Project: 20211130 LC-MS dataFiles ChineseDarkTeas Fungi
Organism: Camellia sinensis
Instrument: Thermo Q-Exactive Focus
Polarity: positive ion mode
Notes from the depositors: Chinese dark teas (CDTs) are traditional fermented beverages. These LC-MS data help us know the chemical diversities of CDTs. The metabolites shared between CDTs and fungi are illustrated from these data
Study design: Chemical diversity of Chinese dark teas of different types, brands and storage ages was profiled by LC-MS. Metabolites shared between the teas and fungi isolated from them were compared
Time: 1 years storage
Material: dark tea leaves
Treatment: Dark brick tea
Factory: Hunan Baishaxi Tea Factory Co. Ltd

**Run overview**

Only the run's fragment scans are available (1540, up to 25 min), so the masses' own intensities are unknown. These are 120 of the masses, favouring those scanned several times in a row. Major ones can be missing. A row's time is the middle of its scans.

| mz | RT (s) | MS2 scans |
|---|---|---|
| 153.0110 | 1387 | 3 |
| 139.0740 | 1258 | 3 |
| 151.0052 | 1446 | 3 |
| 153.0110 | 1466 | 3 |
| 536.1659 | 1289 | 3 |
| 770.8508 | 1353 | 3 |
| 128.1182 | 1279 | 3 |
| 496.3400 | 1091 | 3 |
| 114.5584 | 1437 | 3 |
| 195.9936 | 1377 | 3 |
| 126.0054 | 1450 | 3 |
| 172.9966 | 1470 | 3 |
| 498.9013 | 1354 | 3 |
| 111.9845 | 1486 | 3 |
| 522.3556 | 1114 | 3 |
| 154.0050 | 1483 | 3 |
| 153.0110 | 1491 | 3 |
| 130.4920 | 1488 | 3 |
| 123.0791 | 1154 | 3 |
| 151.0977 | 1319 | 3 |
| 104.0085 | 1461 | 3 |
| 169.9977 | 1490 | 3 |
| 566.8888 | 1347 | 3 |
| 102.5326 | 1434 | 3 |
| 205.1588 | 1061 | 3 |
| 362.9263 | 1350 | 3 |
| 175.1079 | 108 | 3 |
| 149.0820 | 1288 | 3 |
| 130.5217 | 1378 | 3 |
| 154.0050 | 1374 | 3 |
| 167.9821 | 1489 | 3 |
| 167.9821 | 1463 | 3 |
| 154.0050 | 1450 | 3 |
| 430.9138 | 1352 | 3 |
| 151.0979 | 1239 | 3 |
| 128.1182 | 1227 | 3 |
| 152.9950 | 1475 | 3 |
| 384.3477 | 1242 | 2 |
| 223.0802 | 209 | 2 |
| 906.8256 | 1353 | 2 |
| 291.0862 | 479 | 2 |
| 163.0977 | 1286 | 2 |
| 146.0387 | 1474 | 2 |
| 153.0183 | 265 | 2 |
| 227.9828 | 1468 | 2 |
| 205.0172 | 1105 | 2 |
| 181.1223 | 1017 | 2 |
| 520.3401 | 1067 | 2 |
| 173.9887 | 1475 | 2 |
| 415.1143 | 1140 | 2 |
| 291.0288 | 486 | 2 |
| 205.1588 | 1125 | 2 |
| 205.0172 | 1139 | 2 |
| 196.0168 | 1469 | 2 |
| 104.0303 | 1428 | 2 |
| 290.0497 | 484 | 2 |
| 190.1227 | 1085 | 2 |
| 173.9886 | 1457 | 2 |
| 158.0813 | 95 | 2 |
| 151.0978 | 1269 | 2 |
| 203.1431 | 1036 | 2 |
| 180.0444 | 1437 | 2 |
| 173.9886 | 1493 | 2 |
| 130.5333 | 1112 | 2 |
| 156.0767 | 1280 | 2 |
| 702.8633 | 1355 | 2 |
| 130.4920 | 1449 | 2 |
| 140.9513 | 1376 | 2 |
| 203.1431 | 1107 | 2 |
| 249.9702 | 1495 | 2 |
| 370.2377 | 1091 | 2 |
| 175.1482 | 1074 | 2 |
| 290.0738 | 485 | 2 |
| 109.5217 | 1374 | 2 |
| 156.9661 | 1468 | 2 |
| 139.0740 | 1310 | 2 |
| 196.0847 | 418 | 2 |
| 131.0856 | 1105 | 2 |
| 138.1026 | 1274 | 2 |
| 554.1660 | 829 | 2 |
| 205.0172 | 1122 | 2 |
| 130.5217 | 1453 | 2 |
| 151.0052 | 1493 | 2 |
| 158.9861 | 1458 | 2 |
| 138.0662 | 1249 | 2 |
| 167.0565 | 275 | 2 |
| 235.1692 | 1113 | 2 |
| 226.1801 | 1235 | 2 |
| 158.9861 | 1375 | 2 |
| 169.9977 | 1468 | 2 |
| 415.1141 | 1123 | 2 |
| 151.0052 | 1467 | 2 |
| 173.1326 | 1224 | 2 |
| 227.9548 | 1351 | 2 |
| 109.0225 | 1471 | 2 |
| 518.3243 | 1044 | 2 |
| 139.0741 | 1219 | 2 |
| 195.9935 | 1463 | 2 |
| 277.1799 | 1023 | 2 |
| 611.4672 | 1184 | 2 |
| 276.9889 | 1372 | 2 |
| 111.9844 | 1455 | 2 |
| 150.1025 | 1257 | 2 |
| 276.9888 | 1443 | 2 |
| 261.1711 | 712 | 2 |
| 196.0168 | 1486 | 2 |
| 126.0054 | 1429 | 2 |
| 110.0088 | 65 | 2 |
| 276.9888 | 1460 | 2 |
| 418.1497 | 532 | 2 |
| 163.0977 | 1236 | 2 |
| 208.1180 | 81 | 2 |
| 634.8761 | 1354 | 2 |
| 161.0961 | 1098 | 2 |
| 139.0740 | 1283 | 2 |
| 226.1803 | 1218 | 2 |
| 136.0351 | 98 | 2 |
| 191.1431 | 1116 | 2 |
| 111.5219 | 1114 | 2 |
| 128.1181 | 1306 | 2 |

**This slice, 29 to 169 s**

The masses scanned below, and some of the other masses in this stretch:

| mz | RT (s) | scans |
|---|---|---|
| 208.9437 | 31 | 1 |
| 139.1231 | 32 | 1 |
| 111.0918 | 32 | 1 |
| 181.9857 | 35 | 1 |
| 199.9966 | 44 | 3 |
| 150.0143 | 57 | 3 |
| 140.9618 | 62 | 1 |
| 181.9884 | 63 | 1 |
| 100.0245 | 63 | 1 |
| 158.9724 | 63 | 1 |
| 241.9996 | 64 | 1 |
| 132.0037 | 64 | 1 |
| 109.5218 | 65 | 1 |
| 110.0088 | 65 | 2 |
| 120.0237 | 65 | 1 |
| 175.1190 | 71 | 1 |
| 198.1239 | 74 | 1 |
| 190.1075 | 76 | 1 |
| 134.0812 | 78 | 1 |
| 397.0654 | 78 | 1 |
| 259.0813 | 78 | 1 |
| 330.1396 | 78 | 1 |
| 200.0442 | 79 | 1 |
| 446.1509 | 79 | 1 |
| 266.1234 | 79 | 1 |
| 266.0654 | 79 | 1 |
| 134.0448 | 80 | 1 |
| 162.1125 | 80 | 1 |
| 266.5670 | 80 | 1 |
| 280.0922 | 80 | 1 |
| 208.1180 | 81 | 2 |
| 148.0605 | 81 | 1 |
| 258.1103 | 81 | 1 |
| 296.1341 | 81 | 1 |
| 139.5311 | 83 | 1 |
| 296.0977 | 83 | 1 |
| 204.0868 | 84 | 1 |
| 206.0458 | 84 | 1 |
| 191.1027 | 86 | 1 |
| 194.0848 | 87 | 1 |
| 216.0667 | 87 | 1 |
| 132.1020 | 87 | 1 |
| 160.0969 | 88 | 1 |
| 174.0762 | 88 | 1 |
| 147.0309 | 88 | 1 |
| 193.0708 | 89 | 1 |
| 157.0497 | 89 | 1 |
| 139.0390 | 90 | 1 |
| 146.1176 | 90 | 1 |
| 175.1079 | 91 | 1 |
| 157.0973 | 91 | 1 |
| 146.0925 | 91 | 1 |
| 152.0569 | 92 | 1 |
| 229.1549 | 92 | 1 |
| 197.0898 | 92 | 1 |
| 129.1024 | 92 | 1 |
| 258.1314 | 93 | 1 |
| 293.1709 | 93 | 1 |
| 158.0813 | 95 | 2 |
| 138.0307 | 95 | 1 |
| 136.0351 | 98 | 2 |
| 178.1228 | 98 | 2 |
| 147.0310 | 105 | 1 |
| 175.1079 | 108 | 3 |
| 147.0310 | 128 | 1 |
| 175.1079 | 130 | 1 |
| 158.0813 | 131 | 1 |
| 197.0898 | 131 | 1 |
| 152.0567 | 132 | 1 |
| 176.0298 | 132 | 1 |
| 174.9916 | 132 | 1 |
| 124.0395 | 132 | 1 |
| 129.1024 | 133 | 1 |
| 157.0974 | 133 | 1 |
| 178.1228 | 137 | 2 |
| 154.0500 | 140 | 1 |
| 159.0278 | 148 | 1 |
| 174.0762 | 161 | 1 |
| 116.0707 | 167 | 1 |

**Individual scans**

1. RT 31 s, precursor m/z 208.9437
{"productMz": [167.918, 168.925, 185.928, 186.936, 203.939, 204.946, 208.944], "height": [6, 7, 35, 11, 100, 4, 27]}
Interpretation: Reads as inorganic or metal-containing ion. Estimated probability 0.80.

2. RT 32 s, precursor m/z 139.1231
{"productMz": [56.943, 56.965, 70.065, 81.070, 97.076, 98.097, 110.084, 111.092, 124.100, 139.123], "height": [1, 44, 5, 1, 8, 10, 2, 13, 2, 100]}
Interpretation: Ion formula C8H15N2+; adduct and structure open. A better scan would help confirm this.

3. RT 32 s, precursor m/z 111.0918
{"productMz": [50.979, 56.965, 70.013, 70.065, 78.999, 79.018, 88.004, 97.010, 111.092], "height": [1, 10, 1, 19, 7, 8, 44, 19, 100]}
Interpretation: Ion formula probably C6H11N2+.

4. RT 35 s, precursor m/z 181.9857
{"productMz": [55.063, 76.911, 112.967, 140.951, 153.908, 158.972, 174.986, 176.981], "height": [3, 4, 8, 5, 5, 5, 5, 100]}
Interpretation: Reads as inorganic or metal-containing ion. Estimated probability 0.80.

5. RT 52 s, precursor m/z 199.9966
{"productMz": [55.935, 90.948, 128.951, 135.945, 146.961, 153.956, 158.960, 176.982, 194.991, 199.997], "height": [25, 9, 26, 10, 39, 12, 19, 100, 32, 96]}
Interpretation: Reads as inorganic or metal-containing ion. Estimated probability 0.80.

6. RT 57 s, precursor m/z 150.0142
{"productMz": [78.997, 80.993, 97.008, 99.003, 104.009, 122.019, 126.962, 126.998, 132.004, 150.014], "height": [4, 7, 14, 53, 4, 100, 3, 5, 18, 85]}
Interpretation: Mass differences fit H2O to 132.004, CO to 122.019. Formula: undetermined. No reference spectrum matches.

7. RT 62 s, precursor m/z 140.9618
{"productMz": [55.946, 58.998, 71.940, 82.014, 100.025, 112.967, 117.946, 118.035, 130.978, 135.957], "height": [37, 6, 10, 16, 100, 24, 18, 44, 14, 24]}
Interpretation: Reads as inorganic or metal-containing ion. A better scan would help confirm this. Estimated probability 0.78.

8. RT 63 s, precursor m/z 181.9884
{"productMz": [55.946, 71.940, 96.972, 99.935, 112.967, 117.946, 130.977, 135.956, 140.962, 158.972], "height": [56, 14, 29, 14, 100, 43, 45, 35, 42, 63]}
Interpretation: Reads as inorganic or metal-containing ion. Estimated probability 0.80.

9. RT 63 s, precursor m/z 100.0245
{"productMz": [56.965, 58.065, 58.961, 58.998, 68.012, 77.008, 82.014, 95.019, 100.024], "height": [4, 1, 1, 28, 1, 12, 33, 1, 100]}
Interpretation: Reads as magnesium adduct ion (MgC2H6NO2+). A better scan would help confirm this. Estimated probability 0.86.

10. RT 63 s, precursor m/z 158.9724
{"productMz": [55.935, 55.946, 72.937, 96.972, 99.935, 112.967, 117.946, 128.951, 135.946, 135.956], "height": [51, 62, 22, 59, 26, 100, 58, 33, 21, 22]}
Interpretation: Reads as inorganic or metal-containing ion. Estimated probability 0.80.

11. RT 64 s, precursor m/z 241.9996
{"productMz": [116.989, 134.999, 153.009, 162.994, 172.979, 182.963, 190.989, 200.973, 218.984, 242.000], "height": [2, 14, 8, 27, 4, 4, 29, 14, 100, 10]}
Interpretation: Reads as inorganic or metal-containing ion. Estimated probability 0.80.

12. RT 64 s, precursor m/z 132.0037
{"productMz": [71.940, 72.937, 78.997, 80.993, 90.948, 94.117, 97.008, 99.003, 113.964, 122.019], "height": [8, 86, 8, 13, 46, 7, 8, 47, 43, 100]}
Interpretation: Reads as inorganic or metal-containing ion. Estimated probability 0.80.

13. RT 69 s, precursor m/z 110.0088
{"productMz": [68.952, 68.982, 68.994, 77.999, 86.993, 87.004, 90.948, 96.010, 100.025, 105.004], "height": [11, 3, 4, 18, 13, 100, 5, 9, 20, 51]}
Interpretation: Reads as magnesium adduct ion (MgC3H4NO2+). Estimated probability 0.67.

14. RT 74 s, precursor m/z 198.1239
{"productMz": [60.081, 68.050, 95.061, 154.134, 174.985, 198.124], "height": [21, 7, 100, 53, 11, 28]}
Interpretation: Likely Hercynine, C[N+](C)(C)C(Cc1cnc[nH]1)C(=O)[O-] (C9H15N3O2, [M+H]+). Estimated probability 0.71. Class: Carboxylic acids and derivatives.
Candidates for C9H15N3O2 [M+H]+, with the chance of each:
- Hercynine, C[N+](C)(C)C(Cc1cnc[nH]1)C(=O)[O-] (71%)
- other (29%)
Peaks:
- 60.081 C3H10N+ protonated trimethylamine
- 68.050 C4H6N+
- 95.061 C5H7N2+
- 154.134 C8H16N3+ loss of CO2
- 198.124 C9H16N3O2+ precursor

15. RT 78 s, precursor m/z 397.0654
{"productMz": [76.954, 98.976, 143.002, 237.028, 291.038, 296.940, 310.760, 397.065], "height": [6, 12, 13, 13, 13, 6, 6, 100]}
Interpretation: Reads as calcium adduct ion (CaC12H21O12+). Estimated probability 0.57.

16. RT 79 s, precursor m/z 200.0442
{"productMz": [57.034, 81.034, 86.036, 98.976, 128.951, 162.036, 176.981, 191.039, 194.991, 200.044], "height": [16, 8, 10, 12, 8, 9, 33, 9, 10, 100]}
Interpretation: Low-mass fragments fit 81.034 C5H5O+, 57.034 C3H5O+. Formula: undetermined. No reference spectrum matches.

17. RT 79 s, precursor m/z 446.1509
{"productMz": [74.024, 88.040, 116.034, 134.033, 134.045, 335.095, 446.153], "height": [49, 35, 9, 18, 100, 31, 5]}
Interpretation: Low-mass fragments fit 116.034 C4H6NO3+, 88.040 C3H6NO2+, 74.024 C2H4NO2+. Ranked ion formulas (unconfirmed): C23H25N3NaO3S+, score 0.21. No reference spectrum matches.

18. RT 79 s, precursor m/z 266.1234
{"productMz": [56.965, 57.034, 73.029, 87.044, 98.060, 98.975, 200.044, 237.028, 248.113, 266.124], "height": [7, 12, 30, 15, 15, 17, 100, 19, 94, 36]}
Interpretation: Likely formula C10H19NO7 ([M+H]+, ion C10H20NO7+). Estimated probability 0.97.
Candidates for C10H19NO7 [M+H]+, with the chance of each:
- O=C(O)CCCNCC1(O)OCC(O)C(O)C1O (33%)
- 1-[(3-carboxypropyl)amino]-1-deoxy-fructofuranose, O=C(O)CCCNCC1(O)OC(CO)C(O)C1O (14%)
- OC1CNC(COC2OCC(O)C(O)C2O)C1O (4%)
- other (49%)
Peaks:
- 57.034 C3H5O+
- 73.029 C3H5O2+
- 87.044 C4H7O2+
- 98.060 C5H8NO+
- 248.113 C10H18NO6+ loss of H2O
- 266.124 C10H20NO7+ precursor

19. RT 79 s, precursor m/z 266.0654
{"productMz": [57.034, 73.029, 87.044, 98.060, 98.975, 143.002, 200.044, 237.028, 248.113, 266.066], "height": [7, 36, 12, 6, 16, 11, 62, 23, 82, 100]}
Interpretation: Low-mass fragments fit 98.060 C5H8NO+, 87.044 C4H7O2+, 73.029 C3H5O2+, 57.034 C3H5O+. Formula: undetermined. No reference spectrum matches.

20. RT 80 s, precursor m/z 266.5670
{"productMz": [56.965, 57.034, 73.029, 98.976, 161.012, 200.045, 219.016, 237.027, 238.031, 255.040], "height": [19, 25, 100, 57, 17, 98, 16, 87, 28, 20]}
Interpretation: Low-mass fragments fit 57.034 C3H5O+. Formula: undetermined. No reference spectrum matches.

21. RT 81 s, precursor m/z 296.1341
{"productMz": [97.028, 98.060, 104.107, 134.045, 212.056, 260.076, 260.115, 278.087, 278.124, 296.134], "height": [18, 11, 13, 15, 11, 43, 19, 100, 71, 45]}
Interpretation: Ion formula probably C11H22NO8+. Another ion of the same compound would help confirm this.

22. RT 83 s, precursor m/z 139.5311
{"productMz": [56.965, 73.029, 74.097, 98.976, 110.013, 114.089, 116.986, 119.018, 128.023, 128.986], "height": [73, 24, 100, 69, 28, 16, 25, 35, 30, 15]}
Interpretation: Formula: undetermined. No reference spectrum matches.

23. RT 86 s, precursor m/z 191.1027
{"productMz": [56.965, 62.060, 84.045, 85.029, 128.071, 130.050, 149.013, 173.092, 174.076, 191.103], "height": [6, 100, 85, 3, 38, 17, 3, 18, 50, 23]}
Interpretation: Tentatively n5-(2-hydroxyethyl)-l-glutamine, NC(CCC(=O)NCCO)C(=O)O (C7H14N2O4, [M+H]+). Estimated probability 0.64. Class: Carboxylic acids and derivatives.
Candidates for C7H14N2O4 [M+H]+, with the chance of each:
- n5-(2-hydroxyethyl)-l-glutamine, NC(CCC(=O)NCCO)C(=O)O (64%)
- 2-amino-5-(2-aminoethoxy)-5-oxopentanoic acid, NCCOC(=O)CCC(N)C(=O)O (12%)
- other (24%)
Peaks:
- 62.060 C2H8NO+
- 84.045 C4H6NO+
- 128.071 C6H10NO2+ loss of CH5NO2
- 130.050 C5H8NO3+ loss of C2H7NO
- 173.092 C7H13N2O3+ loss of H2O
- 174.076 C7H12NO4+ loss of NH3
- 191.103 C7H15N2O4+ precursor

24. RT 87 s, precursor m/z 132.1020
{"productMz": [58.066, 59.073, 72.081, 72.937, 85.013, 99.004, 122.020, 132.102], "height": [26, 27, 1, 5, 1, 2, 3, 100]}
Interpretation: Ion formula C6H14NO2+; adduct and structure open. Estimated probability 1.00.
Candidates, with the chance of each:
- Alanine betaine, CC(C(=O)[O-])[N+](C)(C)C as [M+H]+ (38%)
- Beta-alanine betaine, C[N+](C)(C)CCC(=O)[O-] as [M+H]+ (5%)
- (3-hydroxy-2-oxopropyl)-trimethylazanium, C[N+](C)(C)CC(=O)CO as [M]+ (5%)
- (1-hydroxy-2-oxopropyl)-trimethylazanium, CC(=O)C(O)[N+](C)(C)C as [M]+ (4%)
- other (48%)
Peaks:
- 58.066 C3H8N+ loss of C3H6O2
- 132.102 C6H14NO2+ precursor

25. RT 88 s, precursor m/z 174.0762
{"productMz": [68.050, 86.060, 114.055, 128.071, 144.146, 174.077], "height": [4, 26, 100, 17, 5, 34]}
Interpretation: Comes out with scan 23, and together they fit one molecule, C7H14N2O4, as [M+H]+ there and [M+H-NH3]+ here. So this ion is probably C7H12NO4+.
Peaks:
- 86.060 C4H8NO+ loss of C3H4O3
- 114.055 C5H8NO2+ loss of C2H4O2
- 128.071 C6H10NO2+ loss of CH2O2
- 174.077 C7H12NO4+ precursor

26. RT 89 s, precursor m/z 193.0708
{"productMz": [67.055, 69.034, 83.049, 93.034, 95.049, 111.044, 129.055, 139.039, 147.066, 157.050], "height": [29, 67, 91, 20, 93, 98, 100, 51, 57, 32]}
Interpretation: Neutral formula C7H12O6 ([M+H]+); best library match Quinic acid, SMILES O=C(O)C1(O)CC(O)C(O)C(O)C1. (Organic oxygen compounds / Organooxygen compounds).
Peaks:
- 67.055 C5H7+
- 69.034 C4H5O+
- 83.049 C5H7O+
- 93.034 C6H5O+
- 95.049 C6H7O+
- 111.044 C6H7O2+
- 129.055 C6H9O3+ loss of CH2O2 + H2O
- 139.039 C7H7O3+ loss of 3 H2O
- 147.066 C6H11O4+ loss of CH2O2
- 157.050 C7H9O4+ loss of 2 H2O

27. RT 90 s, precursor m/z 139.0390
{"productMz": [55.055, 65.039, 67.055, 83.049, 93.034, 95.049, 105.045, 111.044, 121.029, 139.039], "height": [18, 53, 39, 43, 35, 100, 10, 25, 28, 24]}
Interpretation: Ion formula C7H7O3+; adduct and structure open. May be an in-source fragment. Estimated probability 1.00.
Peaks:
- 55.055 C4H7+ loss of C3O3
- 65.039 C5H5+ loss of C2H2O3
- 67.055 C5H7+ loss of C2O3
- 83.049 C5H7O+ loss of C2O2
- 93.034 C6H5O+ loss of CH2O2
- 95.049 C6H7O+ loss of CO2
- 111.044 C6H7O2+ loss of CO
- 121.029 C7H5O2+ loss of H2O
- 139.039 C7H7O3+ precursor

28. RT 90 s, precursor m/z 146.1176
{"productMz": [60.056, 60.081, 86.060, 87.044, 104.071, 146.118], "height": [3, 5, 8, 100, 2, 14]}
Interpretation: Ion formula C7H16NO2+; adduct and structure open. Estimated probability 1.00.
Peaks:
- 60.081 C3H10N+ loss of C4H6O2
- 86.060 C4H8NO+ loss of C3H8O
- 87.044 C4H7O2+ loss of C3H9N
- 146.118 C7H16NO2+ precursor

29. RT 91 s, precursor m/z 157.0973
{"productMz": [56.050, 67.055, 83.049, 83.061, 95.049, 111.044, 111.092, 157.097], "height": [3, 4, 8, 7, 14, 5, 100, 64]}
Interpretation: Likely formula C7H12N2O2 ([M+H]+, ion C7H13N2O2+). Estimated probability 0.96.
Peaks:
- 83.049 C5H7O+ loss of C2H6N2O
- 83.061 C4H7N2+ loss of C3H6O2
- 95.049 C6H7O+ loss of CH6N2O
- 111.044 C6H7O2+ loss of CH6N2
- 111.092 C6H11N2+ loss of CH2O2
- 157.097 C7H13N2O2+ precursor

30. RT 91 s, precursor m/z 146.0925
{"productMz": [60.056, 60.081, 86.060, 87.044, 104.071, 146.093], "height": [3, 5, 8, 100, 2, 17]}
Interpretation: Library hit: 4-guanidinobutanoic acid; C5H11N3O2; [M+H]+; N=C(N)NCCCC(=O)O. Compound class: Organic acids and derivatives > Carboxylic acids and derivatives.
Peaks:
- 60.081 C3H10N+ loss of C2H2N2O2
- 86.060 C4H8NO+ loss of CH4N2O
- 87.044 C4H7O2+ loss of CH5N3
- 104.071 C4H10NO2+ loss of CH2N2
- 146.093 C5H12N3O2+ precursor

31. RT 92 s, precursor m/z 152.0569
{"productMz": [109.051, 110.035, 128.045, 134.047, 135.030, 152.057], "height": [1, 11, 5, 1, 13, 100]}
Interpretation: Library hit: guanine; C5H5N5O; [M+H]+; O=c1nc(N)[nH]c2nc[nH]c12. Class: Imidazopyrimidines.
Peaks:
- 109.051 C4H5N4+ loss of HNCO
- 110.035 C4H4N3O+ loss of CH2N2
- 134.047 C5H4N5+ loss of H2O
- 135.030 C5H3N4O+ loss of NH3
- 152.057 C5H6N5O+ precursor

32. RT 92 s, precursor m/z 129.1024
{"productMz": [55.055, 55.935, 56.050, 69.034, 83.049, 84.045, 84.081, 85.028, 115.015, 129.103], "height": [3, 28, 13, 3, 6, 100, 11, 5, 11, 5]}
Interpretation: Ion formula C6H13N2O+; adduct and structure open. May be an in-source fragment. Estimated probability 1.00.
Peaks:
- 56.050 C3H6N+ loss of C3H7NO
- 83.049 C5H7O+ loss of CH6N2
- 84.045 C4H6NO+ loss of C2H7N
- 84.081 C5H10N+ loss of CH3NO
- 129.103 C6H13N2O+ precursor

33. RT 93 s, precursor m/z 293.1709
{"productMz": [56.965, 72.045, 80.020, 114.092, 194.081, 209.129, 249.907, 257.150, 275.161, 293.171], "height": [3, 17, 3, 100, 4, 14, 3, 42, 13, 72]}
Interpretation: Likely formula C12H24N2O6 ([M+H]+, ion C12H25N2O6+). Estimated probability 0.99.
Peaks:
- 72.045 C3H6NO+
- 114.092 C6H12NO+
- 209.129 C11H17N2O2+
- 257.150 C12H21N2O4+ loss of 2 H2O
- 275.161 C12H23N2O5+ loss of H2O
- 293.171 C12H25N2O6+ precursor

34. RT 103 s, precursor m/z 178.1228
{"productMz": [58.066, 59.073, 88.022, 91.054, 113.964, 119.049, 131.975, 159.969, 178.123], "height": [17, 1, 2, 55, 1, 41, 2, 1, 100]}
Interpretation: Ion formula C11H16NO+; adduct and structure open. Estimated probability 1.00.
Candidates for C11H16NO [M]+, with the chance of each:
- (3-formylphenyl)methyl-trimethylazanium, C[N+](C)(C)Cc1cccc(C=O)c1 (34%)
- (2-formylphenyl)methyl-trimethylazanium, C[N+](C)(C)Cc1ccccc1C=O (27%)
- trimethyl(phenacyl)azanium, C[N+](C)(C)CC(=O)c1ccccc1 (16%)
- (4-formylphenyl)methyl-trimethylazanium, C[N+](C)(C)Cc1ccc(C=O)cc1 (4%)
- other (19%)
Peaks:
- 58.066 C3H8N+
- 91.054 C7H7+ loss of C4H9NO
- 119.049 C8H7O+ loss of C3H9N
- 178.123 C11H16NO+ precursor

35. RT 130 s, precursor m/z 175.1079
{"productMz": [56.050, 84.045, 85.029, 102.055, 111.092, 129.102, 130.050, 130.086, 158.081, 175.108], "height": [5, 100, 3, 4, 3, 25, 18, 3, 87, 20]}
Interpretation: Likely Theanine, CCNC(=O)CCC(N)C(=O)O (C7H14N2O3, [M+H]+). Estimated probability 0.88. Class: Carboxylic acids and derivatives.
Candidates for C7H14N2O3 [M+H]+, with the chance of each:
- Theanine, CCNC(=O)CCC(N)C(=O)O (88%)
- other (12%)
Peaks:
- 56.050 C3H6N+
- 84.045 C4H6NO+ loss of C3H9NO2
- 129.102 C6H13N2O+ loss of CH2O2
- 130.050 C5H8NO3+ loss of C2H7N
- 158.081 C7H12NO3+ loss of NH3
- 175.108 C7H15N2O3+ precursor

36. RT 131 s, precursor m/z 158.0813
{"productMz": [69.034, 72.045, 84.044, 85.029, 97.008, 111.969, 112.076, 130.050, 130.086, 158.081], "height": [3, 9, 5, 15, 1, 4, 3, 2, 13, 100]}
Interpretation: Appears at about the same time as scan 35, and together they fit one molecule, C7H14N2O3, as [M+H]+ there and [M+H-NH3]+ here. So this ion is probably C7H12NO3+.
Peaks:
- 69.034 C4H5O+ loss of C3H7NO2
- 72.045 C3H6NO+ loss of C4H6O2
- 84.044 C4H6NO+ loss of C3H6O2
- 85.029 C4H5O2+ loss of C3H7NO
- 112.076 C6H10NO+ loss of CH2O2
- 130.050 C5H8NO3+ loss of C2H4
- 130.086 C6H12NO2+ loss of CO
- 158.081 C7H12NO3+ precursor

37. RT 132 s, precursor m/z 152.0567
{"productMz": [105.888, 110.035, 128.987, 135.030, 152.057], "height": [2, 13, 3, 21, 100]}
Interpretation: Ion formula C5H6N5O+; adduct and structure open. Estimated probability 1.00.
Peaks:
- 110.035 C4H4N3O+ loss of CH2N2
- 135.030 C5H3N4O+ loss of NH3
- 152.057 C5H6N5O+ precursor

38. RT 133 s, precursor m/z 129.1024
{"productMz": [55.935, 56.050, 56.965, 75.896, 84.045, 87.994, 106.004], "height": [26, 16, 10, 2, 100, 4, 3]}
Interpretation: Ion formula C6H13N2O+; adduct and structure open. May be an in-source fragment. Estimated probability 1.00.
Peaks:
- 56.050 C3H6N+ loss of C3H7NO
- 84.045 C4H6NO+ loss of C2H7N

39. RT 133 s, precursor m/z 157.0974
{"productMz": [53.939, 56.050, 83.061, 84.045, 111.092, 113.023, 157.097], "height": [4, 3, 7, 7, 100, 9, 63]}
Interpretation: Likely formula C7H12N2O2 ([M+H]+, ion C7H13N2O2+). Estimated probability 0.73.
Candidates for C7H12N2O2 [M+H]+, with the chance of each:
- 2-ethyl-1,4,5,6-tetrahydropyrimidine-6-carboxylic acid, CCC1=NCCC(C(=O)O)N1 (10%)
- other (90%)
Peaks:
- 83.061 C4H7N2+ loss of C3H6O2
- 84.045 C4H6NO+ loss of C3H7NO
- 111.092 C6H11N2+ loss of CH2O2
- 157.097 C7H13N2O2+ precursor

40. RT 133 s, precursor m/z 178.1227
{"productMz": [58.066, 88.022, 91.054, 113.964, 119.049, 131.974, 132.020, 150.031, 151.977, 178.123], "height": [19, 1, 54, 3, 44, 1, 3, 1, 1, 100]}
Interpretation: Ion formula C11H16NO+; adduct and structure open. Estimated probability 1.00.
Candidates for C11H16NO [M]+, with the chance of each:
- (3-formylphenyl)methyl-trimethylazanium, C[N+](C)(C)Cc1cccc(C=O)c1 (34%)
- (2-formylphenyl)methyl-trimethylazanium, C[N+](C)(C)Cc1ccccc1C=O (27%)
- trimethyl(phenacyl)azanium, C[N+](C)(C)CC(=O)c1ccccc1 (16%)
- (4-formylphenyl)methyl-trimethylazanium, C[N+](C)(C)Cc1ccc(C=O)cc1 (4%)
- other (19%)
Peaks:
- 58.066 C3H8N+
- 91.054 C7H7+ loss of C4H9NO
- 119.049 C8H7O+ loss of C3H9N
- 178.123 C11H16NO+ precursor

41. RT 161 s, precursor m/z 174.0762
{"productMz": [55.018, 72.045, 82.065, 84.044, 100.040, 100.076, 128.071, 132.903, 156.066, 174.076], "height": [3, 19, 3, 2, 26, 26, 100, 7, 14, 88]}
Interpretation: Ion formula C7H12NO4+; adduct and structure open. Estimated probability 0.99.
Peaks:
- 72.045 C3H6NO+
- 100.040 C4H6NO2+ loss of C3H6O2
- 100.076 C5H10NO+ loss of C2H2O3
- 128.071 C6H10NO2+ loss of CH2O2
- 156.066 C7H10NO3+ loss of H2O
- 174.076 C7H12NO4+ precursor

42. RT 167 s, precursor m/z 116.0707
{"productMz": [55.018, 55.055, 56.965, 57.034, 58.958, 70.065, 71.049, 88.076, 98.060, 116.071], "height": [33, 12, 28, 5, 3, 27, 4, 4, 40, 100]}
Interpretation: Ion formula C5H10NO2+; adduct and structure open. Estimated probability 1.00.
Peaks:
- 55.018 C3H3O+ loss of C2H7NO
- 55.055 C4H7+ loss of CH3NO2
- 57.034 C3H5O+ loss of C2H5NO
- 70.065 C4H8N+ loss of CH2O2
- 71.049 C4H7O+ loss of CH3NO
- 88.076 C4H10NO+ loss of CO
- 98.060 C5H8NO+ loss of H2O
- 116.071 C5H10NO2+ precursor

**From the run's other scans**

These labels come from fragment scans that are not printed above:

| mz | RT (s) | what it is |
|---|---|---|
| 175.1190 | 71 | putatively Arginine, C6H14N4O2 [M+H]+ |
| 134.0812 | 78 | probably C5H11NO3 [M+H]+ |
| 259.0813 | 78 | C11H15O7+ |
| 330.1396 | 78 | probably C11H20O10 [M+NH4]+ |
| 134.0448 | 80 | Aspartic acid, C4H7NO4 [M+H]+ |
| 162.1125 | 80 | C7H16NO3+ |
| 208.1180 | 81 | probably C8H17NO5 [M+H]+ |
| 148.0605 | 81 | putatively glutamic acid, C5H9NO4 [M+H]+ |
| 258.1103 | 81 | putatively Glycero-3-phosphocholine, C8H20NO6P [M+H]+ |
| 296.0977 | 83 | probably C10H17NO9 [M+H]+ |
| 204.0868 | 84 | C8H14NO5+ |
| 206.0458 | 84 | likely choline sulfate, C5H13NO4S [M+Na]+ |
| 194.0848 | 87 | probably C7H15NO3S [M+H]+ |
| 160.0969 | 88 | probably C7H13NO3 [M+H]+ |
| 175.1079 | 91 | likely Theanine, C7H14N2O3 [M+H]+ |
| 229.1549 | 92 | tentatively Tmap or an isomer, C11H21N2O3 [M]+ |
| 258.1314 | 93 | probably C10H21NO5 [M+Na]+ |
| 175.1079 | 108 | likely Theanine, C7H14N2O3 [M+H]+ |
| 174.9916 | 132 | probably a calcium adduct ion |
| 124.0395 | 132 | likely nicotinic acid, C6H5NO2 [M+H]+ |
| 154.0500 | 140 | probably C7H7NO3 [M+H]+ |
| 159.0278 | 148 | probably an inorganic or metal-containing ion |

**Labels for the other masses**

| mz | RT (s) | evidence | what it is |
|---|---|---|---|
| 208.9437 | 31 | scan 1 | probably an inorganic or metal-containing ion |
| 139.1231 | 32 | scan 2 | probably C8H15N2+ |
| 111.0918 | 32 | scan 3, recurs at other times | tentatively C6H11N2+ (perhaps background, or a peak's tail) |
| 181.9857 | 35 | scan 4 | probably an inorganic or metal-containing ion |
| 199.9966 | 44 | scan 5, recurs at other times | probably an inorganic or metal-containing ion (perhaps background, or a peak's tail) |
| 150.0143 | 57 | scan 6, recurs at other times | unlabelled (perhaps background, or a peak's tail) |
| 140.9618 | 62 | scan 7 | probably an inorganic or metal-containing ion |
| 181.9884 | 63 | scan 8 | probably an inorganic or metal-containing ion |
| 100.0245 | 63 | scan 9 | probably a magnesium adduct ion |
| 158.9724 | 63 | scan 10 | probably an inorganic or metal-containing ion |
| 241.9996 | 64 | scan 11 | probably an inorganic or metal-containing ion |
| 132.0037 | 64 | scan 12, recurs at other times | probably an inorganic or metal-containing ion (perhaps background, or a peak's tail) |
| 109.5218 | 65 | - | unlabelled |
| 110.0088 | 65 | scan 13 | probably a magnesium adduct ion |
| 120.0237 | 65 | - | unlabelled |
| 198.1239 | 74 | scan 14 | likely Hercynine, C9H15N3O2 [M+H]+ |
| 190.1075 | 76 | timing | probably [M+H-H2O]+ of the molecule that gives 208.1180 (C8H17NO5) |
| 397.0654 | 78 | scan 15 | probably a calcium adduct ion |
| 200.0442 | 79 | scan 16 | unlabelled |
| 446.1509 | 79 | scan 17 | unlabelled |
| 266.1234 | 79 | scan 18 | probably C10H19NO7 [M+H]+ |
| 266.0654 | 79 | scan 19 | unlabelled |
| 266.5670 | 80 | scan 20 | unlabelled |
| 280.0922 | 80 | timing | probably [M+Na]+ of the molecule that gives 258.1103 (putatively Glycero-3-phosphocholine) |
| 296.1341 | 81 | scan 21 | tentatively C11H22NO8+ |
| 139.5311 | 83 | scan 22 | unlabelled |
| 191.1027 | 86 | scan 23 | tentatively n5-(2-hydroxyethyl)-l-glutamine, C7H14N2O4 [M+H]+ |
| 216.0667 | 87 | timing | probably [M+Na]+ of the molecule that gives 194.0848 (C7H15NO3S) |
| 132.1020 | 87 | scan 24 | C6H14NO2+ |
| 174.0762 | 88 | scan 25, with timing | probably [M+H-NH3]+ of the molecule that gives 191.1027 (tentatively n5-(2-hydroxyethyl)-l-glutamine) |
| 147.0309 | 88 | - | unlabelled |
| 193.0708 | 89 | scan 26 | putatively Quinic acid, C7H12O6 [M+H]+ |
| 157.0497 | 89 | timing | probably [M+H-2H2O]+ of the molecule that gives 193.0708 (putatively Quinic acid) |
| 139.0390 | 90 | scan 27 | C7H7O3+ |
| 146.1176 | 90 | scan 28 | C7H16NO2+ |
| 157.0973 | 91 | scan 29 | probably C7H12N2O2 [M+H]+ |
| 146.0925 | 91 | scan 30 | putatively 4-guanidinobutanoic acid, C5H11N3O2 [M+H]+ |
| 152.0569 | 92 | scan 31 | putatively guanine, C5H5N5O [M+H]+ |
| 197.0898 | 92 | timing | probably [M+Na]+ of the molecule that gives 175.1079 (likely Theanine) |
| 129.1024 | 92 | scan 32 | C6H13N2O+ |
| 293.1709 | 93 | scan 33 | probably C12H24N2O6 [M+H]+ |
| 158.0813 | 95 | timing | probably [M+H-NH3]+ of the molecule that gives 175.1079 (likely Theanine) |
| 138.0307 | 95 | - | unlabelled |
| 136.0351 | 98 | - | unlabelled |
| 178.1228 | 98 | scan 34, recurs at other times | C11H16NO+ (perhaps background, or a peak's tail) |
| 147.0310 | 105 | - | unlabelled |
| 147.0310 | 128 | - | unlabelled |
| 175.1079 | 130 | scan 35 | likely Theanine, C7H14N2O3 [M+H]+ |
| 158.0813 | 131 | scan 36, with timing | probably [M+H-NH3]+ of the molecule that gives 175.1079 (likely Theanine) |
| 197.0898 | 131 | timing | probably [M+Na]+ of the molecule that gives 175.1079 (likely Theanine) |
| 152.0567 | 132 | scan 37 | C5H6N5O+ |
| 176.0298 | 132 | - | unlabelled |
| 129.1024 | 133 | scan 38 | C6H13N2O+ |
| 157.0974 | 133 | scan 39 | probably C7H12N2O2 [M+H]+ |
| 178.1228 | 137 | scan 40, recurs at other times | C11H16NO+ (perhaps background, or a peak's tail) |
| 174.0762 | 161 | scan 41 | C7H12NO4+ |
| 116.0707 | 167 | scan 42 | C5H10NO2+ |

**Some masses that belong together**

- At 81 s, 2 masses probably come from one molecule, C8H17NO5: 208.1180 [M+H]+ and 190.1075 [M+H-H2O]+.
- At 81 s, 2 masses probably come from one molecule, putatively Glycero-3-phosphocholine (C8H20NO6P): 258.1103 [M+H]+ and 280.0922 [M+Na]+.
- At 86 s, 2 masses probably come from one molecule, tentatively n5-(2-hydroxyethyl)-l-glutamine (C7H14N2O4): 191.1027 [M+H]+ and 174.0762 [M+H-NH3]+.
- At 87 s, 2 masses probably come from one molecule, C7H15NO3S: 194.0848 [M+H]+ and 216.0667 [M+Na]+.
- At 89 s, 2 masses probably come from one molecule, putatively Quinic acid (C7H12O6): 193.0708 [M+H]+ and 157.0497 [M+H-2H2O]+.
- At 91 s, 3 masses probably come from one molecule, likely Theanine (C7H14N2O3): 175.1079 [M+H]+, 197.0898 [M+Na]+ and 158.0813 [M+H-NH3]+.
- At 130 s, 3 masses probably come from one molecule, likely Theanine (C7H14N2O3): 175.1079 [M+H]+, 197.0898 [M+Na]+ and 158.0813 [M+H-NH3]+.